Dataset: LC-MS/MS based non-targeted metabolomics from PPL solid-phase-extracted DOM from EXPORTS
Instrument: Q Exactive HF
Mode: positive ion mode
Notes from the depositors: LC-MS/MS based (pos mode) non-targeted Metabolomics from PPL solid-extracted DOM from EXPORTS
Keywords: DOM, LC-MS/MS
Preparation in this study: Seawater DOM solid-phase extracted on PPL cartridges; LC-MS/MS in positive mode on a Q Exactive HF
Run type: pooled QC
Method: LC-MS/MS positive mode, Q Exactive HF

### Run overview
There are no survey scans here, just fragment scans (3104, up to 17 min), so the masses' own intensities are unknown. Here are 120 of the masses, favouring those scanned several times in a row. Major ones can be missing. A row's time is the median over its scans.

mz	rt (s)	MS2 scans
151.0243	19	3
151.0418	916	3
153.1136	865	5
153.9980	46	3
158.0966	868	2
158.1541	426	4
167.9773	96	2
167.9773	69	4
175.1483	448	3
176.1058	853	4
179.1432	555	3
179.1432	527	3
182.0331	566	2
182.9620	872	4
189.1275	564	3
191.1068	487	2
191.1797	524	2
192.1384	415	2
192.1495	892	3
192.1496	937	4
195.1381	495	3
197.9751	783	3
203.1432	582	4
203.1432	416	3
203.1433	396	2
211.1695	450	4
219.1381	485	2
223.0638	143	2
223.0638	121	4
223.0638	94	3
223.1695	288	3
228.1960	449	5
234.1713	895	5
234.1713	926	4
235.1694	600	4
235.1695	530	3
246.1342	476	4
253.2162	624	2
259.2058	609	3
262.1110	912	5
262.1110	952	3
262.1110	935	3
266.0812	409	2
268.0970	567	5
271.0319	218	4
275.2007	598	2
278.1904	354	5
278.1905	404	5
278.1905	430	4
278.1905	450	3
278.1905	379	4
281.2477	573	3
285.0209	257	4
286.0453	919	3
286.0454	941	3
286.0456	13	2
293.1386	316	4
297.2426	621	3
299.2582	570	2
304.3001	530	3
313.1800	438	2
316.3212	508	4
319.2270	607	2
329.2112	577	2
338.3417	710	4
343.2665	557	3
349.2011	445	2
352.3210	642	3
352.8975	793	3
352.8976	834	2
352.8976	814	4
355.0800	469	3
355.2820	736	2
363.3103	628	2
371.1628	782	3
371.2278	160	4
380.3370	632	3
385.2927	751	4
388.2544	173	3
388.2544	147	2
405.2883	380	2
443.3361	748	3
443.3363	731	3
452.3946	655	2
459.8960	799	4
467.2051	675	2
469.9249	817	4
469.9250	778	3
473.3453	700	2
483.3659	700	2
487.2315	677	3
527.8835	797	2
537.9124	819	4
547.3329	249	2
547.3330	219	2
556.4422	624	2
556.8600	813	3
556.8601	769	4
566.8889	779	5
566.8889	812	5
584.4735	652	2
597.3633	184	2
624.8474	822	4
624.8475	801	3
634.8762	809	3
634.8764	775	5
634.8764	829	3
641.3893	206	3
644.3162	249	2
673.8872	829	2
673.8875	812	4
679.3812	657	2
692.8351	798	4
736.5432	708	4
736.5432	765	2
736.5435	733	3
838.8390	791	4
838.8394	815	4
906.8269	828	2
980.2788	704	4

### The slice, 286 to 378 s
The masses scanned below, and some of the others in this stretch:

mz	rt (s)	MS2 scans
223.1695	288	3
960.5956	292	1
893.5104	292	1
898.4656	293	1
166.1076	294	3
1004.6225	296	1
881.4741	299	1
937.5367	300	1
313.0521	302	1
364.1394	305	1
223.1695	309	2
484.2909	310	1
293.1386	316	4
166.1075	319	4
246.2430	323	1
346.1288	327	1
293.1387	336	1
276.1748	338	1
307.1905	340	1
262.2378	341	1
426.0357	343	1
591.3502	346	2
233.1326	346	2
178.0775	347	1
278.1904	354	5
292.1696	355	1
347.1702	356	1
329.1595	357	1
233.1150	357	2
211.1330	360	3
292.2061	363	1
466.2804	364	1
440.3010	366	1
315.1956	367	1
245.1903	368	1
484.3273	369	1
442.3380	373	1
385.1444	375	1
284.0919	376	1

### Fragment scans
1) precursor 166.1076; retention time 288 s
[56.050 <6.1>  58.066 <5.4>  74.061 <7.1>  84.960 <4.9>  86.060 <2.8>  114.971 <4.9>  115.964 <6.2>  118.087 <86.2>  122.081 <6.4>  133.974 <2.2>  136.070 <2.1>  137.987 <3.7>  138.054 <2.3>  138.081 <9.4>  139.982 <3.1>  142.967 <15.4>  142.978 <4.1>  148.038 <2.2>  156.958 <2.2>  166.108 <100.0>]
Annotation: The ion is C6H16NO4+.
Annotated peaks: 166.108 C6H16NO4+ (precursor); 122.081 C4H12NO3+ (C2H4O lost); 118.087 C5H12NO2+ (CH4O2 lost); 74.061 C3H8NO+ (C3H8O3 lost); 58.066 C3H8N+ (C3H8O4 lost); 56.050 C3H6N+
Ranked candidates for C6H15NO4 [M+H]+: 2-hydroxy-N,N-bis(2-hydroxyethyl)ethanamine oxide, [O-][N+](CCO)(CCO)CCO (45%); none of these (55%)

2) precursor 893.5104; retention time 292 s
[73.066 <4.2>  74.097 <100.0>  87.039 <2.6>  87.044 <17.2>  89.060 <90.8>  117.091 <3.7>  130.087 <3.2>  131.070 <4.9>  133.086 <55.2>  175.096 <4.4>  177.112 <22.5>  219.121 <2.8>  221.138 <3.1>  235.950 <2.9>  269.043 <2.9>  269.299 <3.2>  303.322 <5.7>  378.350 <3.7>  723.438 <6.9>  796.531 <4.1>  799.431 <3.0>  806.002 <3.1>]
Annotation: Low-mass fragments fit 133.086 C6H13O3+, 89.060 C4H9O2+, 87.044 C4H7O2+, 74.097 C4H12N+. Commonly read as 133.086 (polyethylene glycol unit), 89.060 (polyethylene glycol unit), though other structures fit.

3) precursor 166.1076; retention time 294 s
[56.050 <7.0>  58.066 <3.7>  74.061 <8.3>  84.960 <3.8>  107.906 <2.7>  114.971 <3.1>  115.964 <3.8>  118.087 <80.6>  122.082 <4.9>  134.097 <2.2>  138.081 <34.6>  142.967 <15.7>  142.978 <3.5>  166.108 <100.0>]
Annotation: The ion is C6H16NO4+.
Annotated peaks: 166.108 C6H16NO4+ (precursor); 122.082 C4H12NO3+ (C2H4O lost); 118.087 C5H12NO2+ (CH4O2 lost); 74.061 C3H8NO+ (C3H8O3 lost); 58.066 C3H8N+ (C3H8O4 lost); 56.050 C3H6N+
Ranked candidates for C6H15NO4 [M+H]+: 2-hydroxy-N,N-bis(2-hydroxyethyl)ethanamine oxide, [O-][N+](CCO)(CCO)CCO (45%); none of these (55%)

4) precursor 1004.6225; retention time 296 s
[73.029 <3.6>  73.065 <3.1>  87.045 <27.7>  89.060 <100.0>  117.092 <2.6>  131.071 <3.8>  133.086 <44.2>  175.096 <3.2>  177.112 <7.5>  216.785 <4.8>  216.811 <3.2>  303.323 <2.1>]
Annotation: Likely OCCOCCOCCOCCOCCOCCOCCOCCOCCOCCOCCOCCOCCOCCOCCOCCOCCOCCOCCOCCOCCOCCO (C44H90O23, [M+NH4]+). Class: Organooxygen compounds.
Annotated peaks: 177.112 C8H17O4+; 133.086 C6H13O3+; 89.060 C4H9O2+; 87.045 C4H7O2+
Ranked candidates for C44H90O23 [M+NH4]+: OCCOCCOCCOCCOCCOCCOCCOCCOCCOCCOCCOCCOCCOCCOCCOCCOCCOCCOCCOCCOCCOCCO (74%); none of these (26%)

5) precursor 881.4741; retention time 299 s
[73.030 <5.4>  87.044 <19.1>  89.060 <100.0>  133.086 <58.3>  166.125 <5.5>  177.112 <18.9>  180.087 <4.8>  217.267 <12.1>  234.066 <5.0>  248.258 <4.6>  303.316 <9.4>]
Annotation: Low-mass fragments fit 133.086 C6H13O3+, 89.060 C4H9O2+, 87.044 C4H7O2+. Commonly read as 133.086 (polyethylene glycol unit), 89.060 (polyethylene glycol unit), though other structures fit.

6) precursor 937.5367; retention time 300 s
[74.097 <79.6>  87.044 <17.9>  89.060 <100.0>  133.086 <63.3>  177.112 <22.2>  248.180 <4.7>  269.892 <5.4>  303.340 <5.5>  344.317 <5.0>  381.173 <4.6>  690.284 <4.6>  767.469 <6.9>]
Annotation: Ion formula probably C46H81O19+.
Annotated peaks: 133.086 C6H13O3+; 89.060 C4H9O2+; 87.044 C4H7O2+

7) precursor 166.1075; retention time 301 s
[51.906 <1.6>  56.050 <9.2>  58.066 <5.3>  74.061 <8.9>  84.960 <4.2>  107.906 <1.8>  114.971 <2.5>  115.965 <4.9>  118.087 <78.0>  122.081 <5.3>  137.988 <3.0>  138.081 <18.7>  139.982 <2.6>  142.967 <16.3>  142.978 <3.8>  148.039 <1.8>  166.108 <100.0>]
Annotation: The ion is C6H16NO4+.
Annotated peaks: 166.108 C6H16NO4+ (precursor); 122.081 C4H12NO3+ (C2H4O lost); 118.087 C5H12NO2+ (CH4O2 lost); 74.061 C3H8NO+ (C3H8O3 lost); 58.066 C3H8N+ (C3H8O4 lost); 56.050 C3H6N+
Ranked candidates for C6H15NO4 [M+H]+: 2-hydroxy-N,N-bis(2-hydroxyethyl)ethanamine oxide, [O-][N+](CCO)(CCO)CCO (45%); none of these (55%)

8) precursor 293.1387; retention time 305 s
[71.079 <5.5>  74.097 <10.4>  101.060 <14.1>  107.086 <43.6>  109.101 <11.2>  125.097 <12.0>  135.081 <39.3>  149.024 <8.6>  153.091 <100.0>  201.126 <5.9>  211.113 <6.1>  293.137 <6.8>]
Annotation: Ion C16H21O5+, likely [M+H]+ of C16H20O5; structure open.
Annotated peaks: 293.137 C16H21O5+ (precursor); 211.113 C15H15O+; 153.091 C9H13O2+ (C7H8O3 lost); 149.024 C8H5O3+ (C8H16O2 lost); 135.081 C9H11O+ (C7H10O4 lost); 125.097 C8H13O+ (C8H8O4 lost); 109.101 C8H13+ (C8H8O5 lost); 107.086 C8H11+ (C8H10O5 lost); 101.060 C5H9O2+ (C11H12O3 lost)

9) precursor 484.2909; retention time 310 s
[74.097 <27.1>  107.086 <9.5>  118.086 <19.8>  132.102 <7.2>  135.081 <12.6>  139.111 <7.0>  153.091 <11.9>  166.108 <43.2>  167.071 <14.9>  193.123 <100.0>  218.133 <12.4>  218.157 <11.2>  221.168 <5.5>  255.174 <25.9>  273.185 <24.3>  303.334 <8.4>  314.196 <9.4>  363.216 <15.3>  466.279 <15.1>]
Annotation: Ion formula probably C25H42NO8+.
Annotated peaks: 273.185 C18H25O2+; 255.174 C18H23O+; 193.123 C12H17O2+; 167.071 C9H11O3+; 166.108 C6H16NO4+; 153.091 C9H13O2+; 135.081 C9H11O+; 132.102 C6H14NO2+; 118.086 C5H12NO2+; 107.086 C8H11+; 74.097 C4H12N+

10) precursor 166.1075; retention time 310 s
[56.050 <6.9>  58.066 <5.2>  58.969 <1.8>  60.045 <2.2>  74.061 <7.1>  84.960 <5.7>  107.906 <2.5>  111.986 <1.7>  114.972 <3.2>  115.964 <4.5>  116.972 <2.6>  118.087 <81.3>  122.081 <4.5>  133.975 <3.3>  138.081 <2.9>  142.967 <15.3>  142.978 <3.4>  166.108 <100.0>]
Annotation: The ion is C6H16NO4+.
Annotated peaks: 166.108 C6H16NO4+ (precursor); 122.081 C4H12NO3+ (C2H4O lost); 118.087 C5H12NO2+ (CH4O2 lost); 74.061 C3H8NO+ (C3H8O3 lost); 58.066 C3H8N+ (C3H8O4 lost); 56.050 C3H6N+
Ranked candidates for C6H15NO4 [M+H]+: 2-hydroxy-N,N-bis(2-hydroxyethyl)ethanamine oxide, [O-][N+](CCO)(CCO)CCO (48%); none of these (52%)

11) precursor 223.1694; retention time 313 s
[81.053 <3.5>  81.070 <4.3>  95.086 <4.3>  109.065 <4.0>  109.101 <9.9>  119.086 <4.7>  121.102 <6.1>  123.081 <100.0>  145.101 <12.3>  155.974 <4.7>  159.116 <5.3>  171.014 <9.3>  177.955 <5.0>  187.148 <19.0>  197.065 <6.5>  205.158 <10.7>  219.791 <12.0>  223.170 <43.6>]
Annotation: The ion is C14H23O2+.
Annotated peaks: 223.170 C14H23O2+ (precursor); 205.158 C14H21O+ (H2O lost); 187.148 C14H19+ (2 H2O lost); 145.101 C11H13+; 123.081 C8H11O+ (C6H12O lost); 121.102 C9H13+ (C5H10O2 lost); 119.086 C9H11+ (C5H12O2 lost); 109.101 C8H13+ (C6H10O2 lost); 109.065 C7H9O+ (C7H14O lost); 95.086 C7H11+ (C7H12O2 lost); 81.070 C6H9+ (C8H14O2 lost)

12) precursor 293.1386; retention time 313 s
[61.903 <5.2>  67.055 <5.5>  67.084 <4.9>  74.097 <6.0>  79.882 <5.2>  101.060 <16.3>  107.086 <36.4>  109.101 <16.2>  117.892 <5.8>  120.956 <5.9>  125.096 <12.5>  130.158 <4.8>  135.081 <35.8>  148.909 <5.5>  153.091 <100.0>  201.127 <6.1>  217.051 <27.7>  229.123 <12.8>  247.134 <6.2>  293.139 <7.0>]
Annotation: Ion C16H21O5+, likely [M+H]+ of C16H20O5; structure open.
Annotated peaks: 293.139 C16H21O5+ (precursor); 247.134 C15H19O3+ (CH2O2 lost); 229.123 C15H17O2+ (CH2O2 + H2O lost); 153.091 C9H13O2+ (C7H8O3 lost); 135.081 C9H11O+ (C7H10O4 lost); 125.096 C8H13O+ (C8H8O4 lost); 109.101 C8H13+ (C8H8O5 lost); 107.086 C8H11+ (C8H10O5 lost); 101.060 C5H9O2+ (C11H12O3 lost); 67.055 C5H7+

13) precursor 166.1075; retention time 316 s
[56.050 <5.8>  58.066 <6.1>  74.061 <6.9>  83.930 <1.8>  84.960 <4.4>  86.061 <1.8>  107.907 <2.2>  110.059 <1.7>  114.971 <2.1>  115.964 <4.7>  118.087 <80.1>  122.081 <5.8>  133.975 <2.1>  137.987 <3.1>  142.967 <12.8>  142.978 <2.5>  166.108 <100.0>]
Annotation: The ion is C6H16NO4+.
Annotated peaks: 166.108 C6H16NO4+ (precursor); 122.081 C4H12NO3+ (C2H4O lost); 118.087 C5H12NO2+ (CH4O2 lost); 74.061 C3H8NO+ (C3H8O3 lost); 58.066 C3H8N+ (C3H8O4 lost); 56.050 C3H6N+
Ranked candidates for C6H15NO4 [M+H]+: 2-hydroxy-N,N-bis(2-hydroxyethyl)ethanamine oxide, [O-][N+](CCO)(CCO)CCO (48%); none of these (52%)

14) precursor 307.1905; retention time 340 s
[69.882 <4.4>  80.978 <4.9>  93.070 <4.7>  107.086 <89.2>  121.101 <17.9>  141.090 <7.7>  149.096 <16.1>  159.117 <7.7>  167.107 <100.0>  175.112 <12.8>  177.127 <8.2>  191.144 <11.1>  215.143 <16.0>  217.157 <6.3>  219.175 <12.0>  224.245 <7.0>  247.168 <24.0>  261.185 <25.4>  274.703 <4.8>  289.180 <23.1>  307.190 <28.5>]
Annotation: Ion formula probably C18H27O4+. This spectrum alone may not be enough to confirm it.
Annotated peaks: 307.190 C18H27O4+ (precursor); 261.185 C17H25O2+ (CH2O2 lost); 219.175 C15H23O+ (C3H4O3 lost); 215.143 C15H19O+ (C3H8O3 lost); 191.144 C13H19O+ (C5H8O3 lost); 175.112 C12H15O+ (C6H12O3 lost); 167.107 C10H15O2+ (C8H12O2 lost); 159.117 C12H15+ (C6H12O4 lost); 149.096 C10H13O+ (C8H14O3 lost); 121.101 C9H13+ (C9H14O4 lost); 107.086 C8H11+; 93.070 C7H9+

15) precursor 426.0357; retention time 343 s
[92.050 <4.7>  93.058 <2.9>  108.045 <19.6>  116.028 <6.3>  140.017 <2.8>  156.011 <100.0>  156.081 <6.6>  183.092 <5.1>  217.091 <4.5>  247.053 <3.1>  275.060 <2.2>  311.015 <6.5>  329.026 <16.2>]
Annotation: Ion C15H16N5O4S3+, likely [M+H]+ of C15H15N5O4S3; structure open. Class: Benzene and substituted derivatives.
Annotated peaks: 329.026 C10H11N5O4S2+•; 156.081 C11H10N+; 156.011 C6H6NO2S+; 116.028 C3H6N3S+; 108.045 C6H6NO+; 92.050 C6H6N+
Ranked candidates for C15H15N5O4S3 [M+H]+: Cc1nnc(NS(=O)(=O)c2ccc(NS(=O)(=O)c3ccc(N)cc3)cc2)s1 (in silico) (22%); none of these (78%)

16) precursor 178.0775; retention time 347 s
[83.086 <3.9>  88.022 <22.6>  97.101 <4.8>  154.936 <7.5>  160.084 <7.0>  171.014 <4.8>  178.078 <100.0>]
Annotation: No annotation.

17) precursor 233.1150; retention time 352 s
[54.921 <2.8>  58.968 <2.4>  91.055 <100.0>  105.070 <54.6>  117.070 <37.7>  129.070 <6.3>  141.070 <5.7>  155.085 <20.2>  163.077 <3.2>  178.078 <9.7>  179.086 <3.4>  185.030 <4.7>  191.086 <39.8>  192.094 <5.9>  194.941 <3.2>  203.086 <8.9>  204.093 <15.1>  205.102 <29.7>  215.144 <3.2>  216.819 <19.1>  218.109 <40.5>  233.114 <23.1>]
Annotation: The ion is C12H18NaO3+. This ion alone may not settle the call.
Annotated peaks: 233.114 C12H18NaO3+ (precursor); 155.085 C12H11+; 141.070 C11H9+; 129.070 C10H9+; 117.070 C9H9+; 105.070 C8H9+ (C4H9NaO3 lost); 91.055 C7H7+ (C5H11NaO3 lost)

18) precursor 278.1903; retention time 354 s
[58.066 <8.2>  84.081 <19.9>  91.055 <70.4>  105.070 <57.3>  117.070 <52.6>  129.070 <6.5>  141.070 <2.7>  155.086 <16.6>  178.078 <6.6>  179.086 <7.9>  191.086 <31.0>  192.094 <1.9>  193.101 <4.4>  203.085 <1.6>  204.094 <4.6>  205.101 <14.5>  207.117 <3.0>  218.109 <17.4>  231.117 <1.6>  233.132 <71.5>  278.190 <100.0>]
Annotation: The ion is C20H24N+. Class: Dibenzocycloheptenes.
Annotated peaks: 278.190 C20H24N+ (precursor); 233.132 C18H17+ (C2H7N lost); 218.109 C17H14+•; 207.117 C16H15+ (C4H9N lost); 205.101 C16H13+ (C4H11N lost); 193.101 C15H13+ (C5H11N lost); 191.086 C15H11+ (C5H13N lost); 179.086 C14H11+ (C6H13N lost); 155.086 C12H11+ (C8H13N lost); 129.070 C10H9+ (C10H15N lost); 117.070 C9H9+ (C11H15N lost); 105.070 C8H9+ (C12H15N lost); 91.055 C7H7+ (C13H17N lost); 84.081 C5H10N+ (C15H14 lost); 58.066 C3H8N+

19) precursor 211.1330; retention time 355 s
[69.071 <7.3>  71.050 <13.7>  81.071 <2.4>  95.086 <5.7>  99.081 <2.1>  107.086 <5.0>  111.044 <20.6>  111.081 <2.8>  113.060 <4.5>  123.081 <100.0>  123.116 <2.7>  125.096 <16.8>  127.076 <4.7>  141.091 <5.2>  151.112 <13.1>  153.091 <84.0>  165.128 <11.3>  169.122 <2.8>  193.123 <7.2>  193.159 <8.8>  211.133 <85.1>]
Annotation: The ion is C12H19O3+.
Annotated peaks: 211.133 C12H19O3+ (precursor); 193.123 C12H17O2+ (H2O lost); 165.128 C11H17O+ (CH2O2 lost); 153.091 C9H13O2+ (C3H6O lost); 151.112 C10H15O+ (C2H4O2 lost); 141.091 C8H13O2+ (C4H6O lost); 127.076 C7H11O2+ (C5H8O lost); 125.096 C8H13O+ (C4H6O2 lost); 123.081 C8H11O+ (C4H8O2 lost); 113.060 C6H9O2+ (C6H10O lost); 111.044 C6H7O2+ (C6H12O lost); 107.086 C8H11+ (C4H8O3 lost); 95.086 C7H11+ (C5H8O3 lost); 71.050 C4H7O+ (C8H12O2 lost); 69.071 C5H9+ (C7H10O3 lost)

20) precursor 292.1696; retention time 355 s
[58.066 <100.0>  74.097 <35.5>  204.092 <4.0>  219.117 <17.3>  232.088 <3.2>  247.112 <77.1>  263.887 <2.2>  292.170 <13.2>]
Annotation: [M+H]+ of C20H21NO; best candidate, uncertain: Cotriptyline, CN(C)CC(=O)C=C1c2ccccc2CCc2ccccc21. Class: Dibenzocycloheptenes.
Annotated peaks: 292.170 C20H22NO+ (precursor); 247.112 C18H15O+ (C2H7N lost); 219.117 C17H15+ (C3H7NO lost); 74.097 C4H12N+; 58.066 C3H8N+
Ranked candidates for C20H21NO [M+H]+: Cotriptyline, CN(C)CC(=O)C=C1c2ccccc2CCc2ccccc21 (52%); 2-(2,5-diphenylfuran-3-yl)-N,N-dimethylethanamine, CN(C)CCc1cc(-c2ccccc2)oc1-c1ccccc1 (24%); none of these (24%)

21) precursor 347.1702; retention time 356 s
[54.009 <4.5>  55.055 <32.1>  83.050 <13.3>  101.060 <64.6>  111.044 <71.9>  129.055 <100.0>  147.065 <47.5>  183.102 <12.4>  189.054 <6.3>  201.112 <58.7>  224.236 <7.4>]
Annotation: Ion C16H27O8+, likely [M+H]+ of C16H26O8; structure open.
Annotated peaks: 201.112 C10H17O4+ (C6H10O4 lost); 183.102 C10H15O3+ (C6H12O5 lost); 147.065 C6H11O4+; 129.055 C6H9O3+; 111.044 C6H7O2+; 101.060 C5H9O2+; 83.050 C5H7O+; 55.055 C4H7+
Ranked candidates for C16H26O8 [M+H]+: 6-[4-(5-carboxypentanoyloxy)butoxy]-6-oxohexanoic acid, O=C(O)CCCCC(=O)OCCCCOC(=O)CCCCC(=O)O (46%); 6-[3-(5-carboxypentanoyloxy)butoxy]-6-oxohexanoic acid, CC(CCOC(=O)CCCCC(=O)O)OC(=O)CCCCC(=O)O (15%); CC(COC(=O)CCCCC(=O)O)COC(=O)CCCCC(=O)O (5%); none of these (34%)

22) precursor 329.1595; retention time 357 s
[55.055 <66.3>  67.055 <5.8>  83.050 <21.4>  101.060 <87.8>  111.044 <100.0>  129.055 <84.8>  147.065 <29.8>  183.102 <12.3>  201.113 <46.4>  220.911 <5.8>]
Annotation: Comes out with scan 21, and the two masses fit one molecule, C16H26O8, as [M+H]+ there and [M+H-H2O]+ here. That would make the ion C16H25O7+.
Annotated peaks: 201.113 C10H17O4+ (C6H8O3 lost); 183.102 C10H15O3+ (C6H10O4 lost); 147.065 C6H11O4+ (C10H14O3 lost); 129.055 C6H9O3+; 111.044 C6H7O2+; 101.060 C5H9O2+; 83.050 C5H7O+; 67.055 C5H7+; 55.055 C4H7+
Ranked candidates for C16H26O8 [M+H-H2O]+: 6-[4-(5-carboxypentanoyloxy)butoxy]-6-oxohexanoic acid, O=C(O)CCCCC(=O)OCCCCOC(=O)CCCCC(=O)O (31%); 6-[3-(5-carboxypentanoyloxy)butoxy]-6-oxohexanoic acid, CC(CCOC(=O)CCCCC(=O)O)OC(=O)CCCCC(=O)O (12%); CC(COC(=O)CCCCC(=O)O)COC(=O)CCCCC(=O)O (12%); none of these (45%)

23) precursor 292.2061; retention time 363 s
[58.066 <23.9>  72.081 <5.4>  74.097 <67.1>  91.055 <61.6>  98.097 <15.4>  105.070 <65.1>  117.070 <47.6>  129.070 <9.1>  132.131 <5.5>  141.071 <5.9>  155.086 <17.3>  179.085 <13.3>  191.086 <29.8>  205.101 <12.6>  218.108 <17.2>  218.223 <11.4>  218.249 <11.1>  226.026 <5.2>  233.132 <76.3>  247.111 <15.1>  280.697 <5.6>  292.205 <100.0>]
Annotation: Ion C21H26N+, likely [M+H]+ of C21H25N; structure open. Class: Dibenzocycloheptenes.
Annotated peaks: 292.205 C21H26N+ (precursor); 233.132 C18H17+ (C3H9N lost); 205.101 C16H13+ (C5H13N lost); 191.086 C15H11+ (C6H15N lost); 155.086 C12H11+ (C9H15N lost); 141.071 C11H9+ (C10H17N lost); 129.070 C10H9+ (C11H17N lost); 117.070 C9H9+ (C12H17N lost); 105.070 C8H9+ (C13H17N lost); 98.097 C6H12N+ (C15H14 lost); 91.055 C7H7+; 74.097 C4H12N+; 72.081 C4H10N+; 58.066 C3H8N+
Ranked candidates for C21H25N [M+H]+: CCN(C)CCC=C1c2ccccc2CCc2ccccc21 (21%); CC(C)NCCC=C1c2ccccc2CCc2ccccc21 (16%); none of these (63%)

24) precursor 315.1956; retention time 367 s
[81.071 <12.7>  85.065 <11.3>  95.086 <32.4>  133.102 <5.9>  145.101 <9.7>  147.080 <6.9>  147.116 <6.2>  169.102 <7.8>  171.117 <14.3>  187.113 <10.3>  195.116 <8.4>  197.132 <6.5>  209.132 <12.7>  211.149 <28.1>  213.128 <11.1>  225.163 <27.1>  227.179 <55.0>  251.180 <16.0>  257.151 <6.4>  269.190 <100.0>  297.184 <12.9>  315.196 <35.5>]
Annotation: The ion is C20H27O3+.
Annotated peaks: 315.196 C20H27O3+ (precursor); 269.190 C19H25O+ (CH2O2 lost); 251.180 C19H23+ (CH2O2 + H2O lost); 227.179 C17H23+ (C3H4O3 lost); 213.128 C15H17O+ (C5H10O2 lost); 211.149 C16H19+ (C4H8O3 lost); 197.132 C15H17+ (C5H10O3 lost); 187.113 C13H15O+ (C7H12O2 lost); 171.117 C13H15+ (C7H12O3 lost); 169.102 C13H13+ (C7H14O3 lost); 147.080 C10H11O+ (C10H16O2 lost); 145.101 C11H13+ (C9H14O3 lost); 133.102 C10H13+ (C10H14O3 lost); 95.086 C7H11+; 85.065 C5H9O+; 81.071 C6H9+

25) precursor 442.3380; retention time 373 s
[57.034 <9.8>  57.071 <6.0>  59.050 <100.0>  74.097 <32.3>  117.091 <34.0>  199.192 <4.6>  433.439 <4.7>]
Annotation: The ion is C21H48NO8+. Class: Organooxygen compounds.
Annotated peaks: 117.091 C6H13O2+; 59.050 C3H7O+; 57.071 C4H9+; 57.034 C3H5O+

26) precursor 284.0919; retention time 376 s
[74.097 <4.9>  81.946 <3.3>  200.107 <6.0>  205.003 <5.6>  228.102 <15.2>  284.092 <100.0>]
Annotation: Ion formula probably C16H14NO4+.
Annotated peaks: 284.092 C16H14NO4+ (precursor); 228.102 C14H14NO2+ (C2O2 lost); 200.107 C13H14NO+ (C3O3 lost)
Ranked candidates for C16H13NO4 [M+H]+: 4-methoxy-2-(3-methoxyphenyl)-1-oxidoindol-1-ium-3-one, COc1cccc(C2=[N+]([O-])c3cccc(OC)c3C2=O)c1 (8%); 5,7-dihydroxy-3-(4-hydroxyphenyl)-1-methylquinolin-4-one, Cn1cc(-c2ccc(O)cc2)c(=O)c2c(O)cc(O)cc21 (3%); 4-methoxy-2-(2-methoxyphenyl)-1-oxidoindol-1-ium-3-one, COc1ccccc1C1=[N+]([O-])c2cccc(OC)c2C1=O (3%); none of these (86%)

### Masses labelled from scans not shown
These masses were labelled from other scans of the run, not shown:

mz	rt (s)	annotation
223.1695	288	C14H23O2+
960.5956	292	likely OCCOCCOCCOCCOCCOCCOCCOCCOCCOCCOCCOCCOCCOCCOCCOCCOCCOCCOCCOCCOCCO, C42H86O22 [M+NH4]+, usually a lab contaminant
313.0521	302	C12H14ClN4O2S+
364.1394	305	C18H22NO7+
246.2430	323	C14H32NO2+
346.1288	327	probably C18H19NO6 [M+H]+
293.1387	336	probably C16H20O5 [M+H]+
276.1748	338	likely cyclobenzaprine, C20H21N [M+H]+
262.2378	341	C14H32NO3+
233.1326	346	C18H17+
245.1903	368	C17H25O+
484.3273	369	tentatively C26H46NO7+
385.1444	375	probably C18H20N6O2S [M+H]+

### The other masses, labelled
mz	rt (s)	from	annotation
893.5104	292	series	likely an ethoxylated polymer, one of a series 44.026 Da apart in neutral mass
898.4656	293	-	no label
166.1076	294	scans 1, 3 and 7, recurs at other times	C6H16NO4+ (perhaps background, or a peak's tail)
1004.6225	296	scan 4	likely OCCOCCOCCOCCOCCOCCOCCOCCOCCOCCOCCOCCOCCOCCOCCOCCOCCOCCOCCOCCOCCOCCO, C44H90O23 [M+NH4]+, usually a lab contaminant
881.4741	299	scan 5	no label
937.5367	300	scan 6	tentatively C46H81O19+, in a PEG-type series, so probably a contaminant
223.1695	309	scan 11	C14H23O2+
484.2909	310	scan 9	tentatively C25H42NO8+
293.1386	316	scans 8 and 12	probably C16H20O5 [M+H]+
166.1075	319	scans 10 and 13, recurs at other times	C6H16NO4+ (perhaps background, or a peak's tail)
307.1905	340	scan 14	tentatively C18H27O4+
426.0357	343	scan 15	probably C15H15N5O4S3 [M+H]+
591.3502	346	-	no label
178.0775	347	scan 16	no label
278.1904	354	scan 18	C20H24N+
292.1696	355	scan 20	tentatively Cotriptyline, C20H21NO [M+H]+
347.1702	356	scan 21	probably C16H26O8 [M+H]+
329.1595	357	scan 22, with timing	probably [M+H-H2O]+ of the molecule that gives 347.1702 (C16H26O8)
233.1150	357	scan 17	probably C12H18NaO3+
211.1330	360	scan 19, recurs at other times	C12H19O3+ (perhaps background, or a peak's tail)
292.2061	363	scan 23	probably C21H25N [M+H]+
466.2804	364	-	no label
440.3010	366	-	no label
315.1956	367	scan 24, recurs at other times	C20H27O3+ (perhaps background, or a peak's tail)
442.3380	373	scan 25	C21H48NO8+
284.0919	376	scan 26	tentatively C16H14NO4+

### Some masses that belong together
- At 356 s, 2 masses probably come from one molecule, C16H26O8: 347.1702 [M+H]+ and 329.1595 [M+H-H2O]+.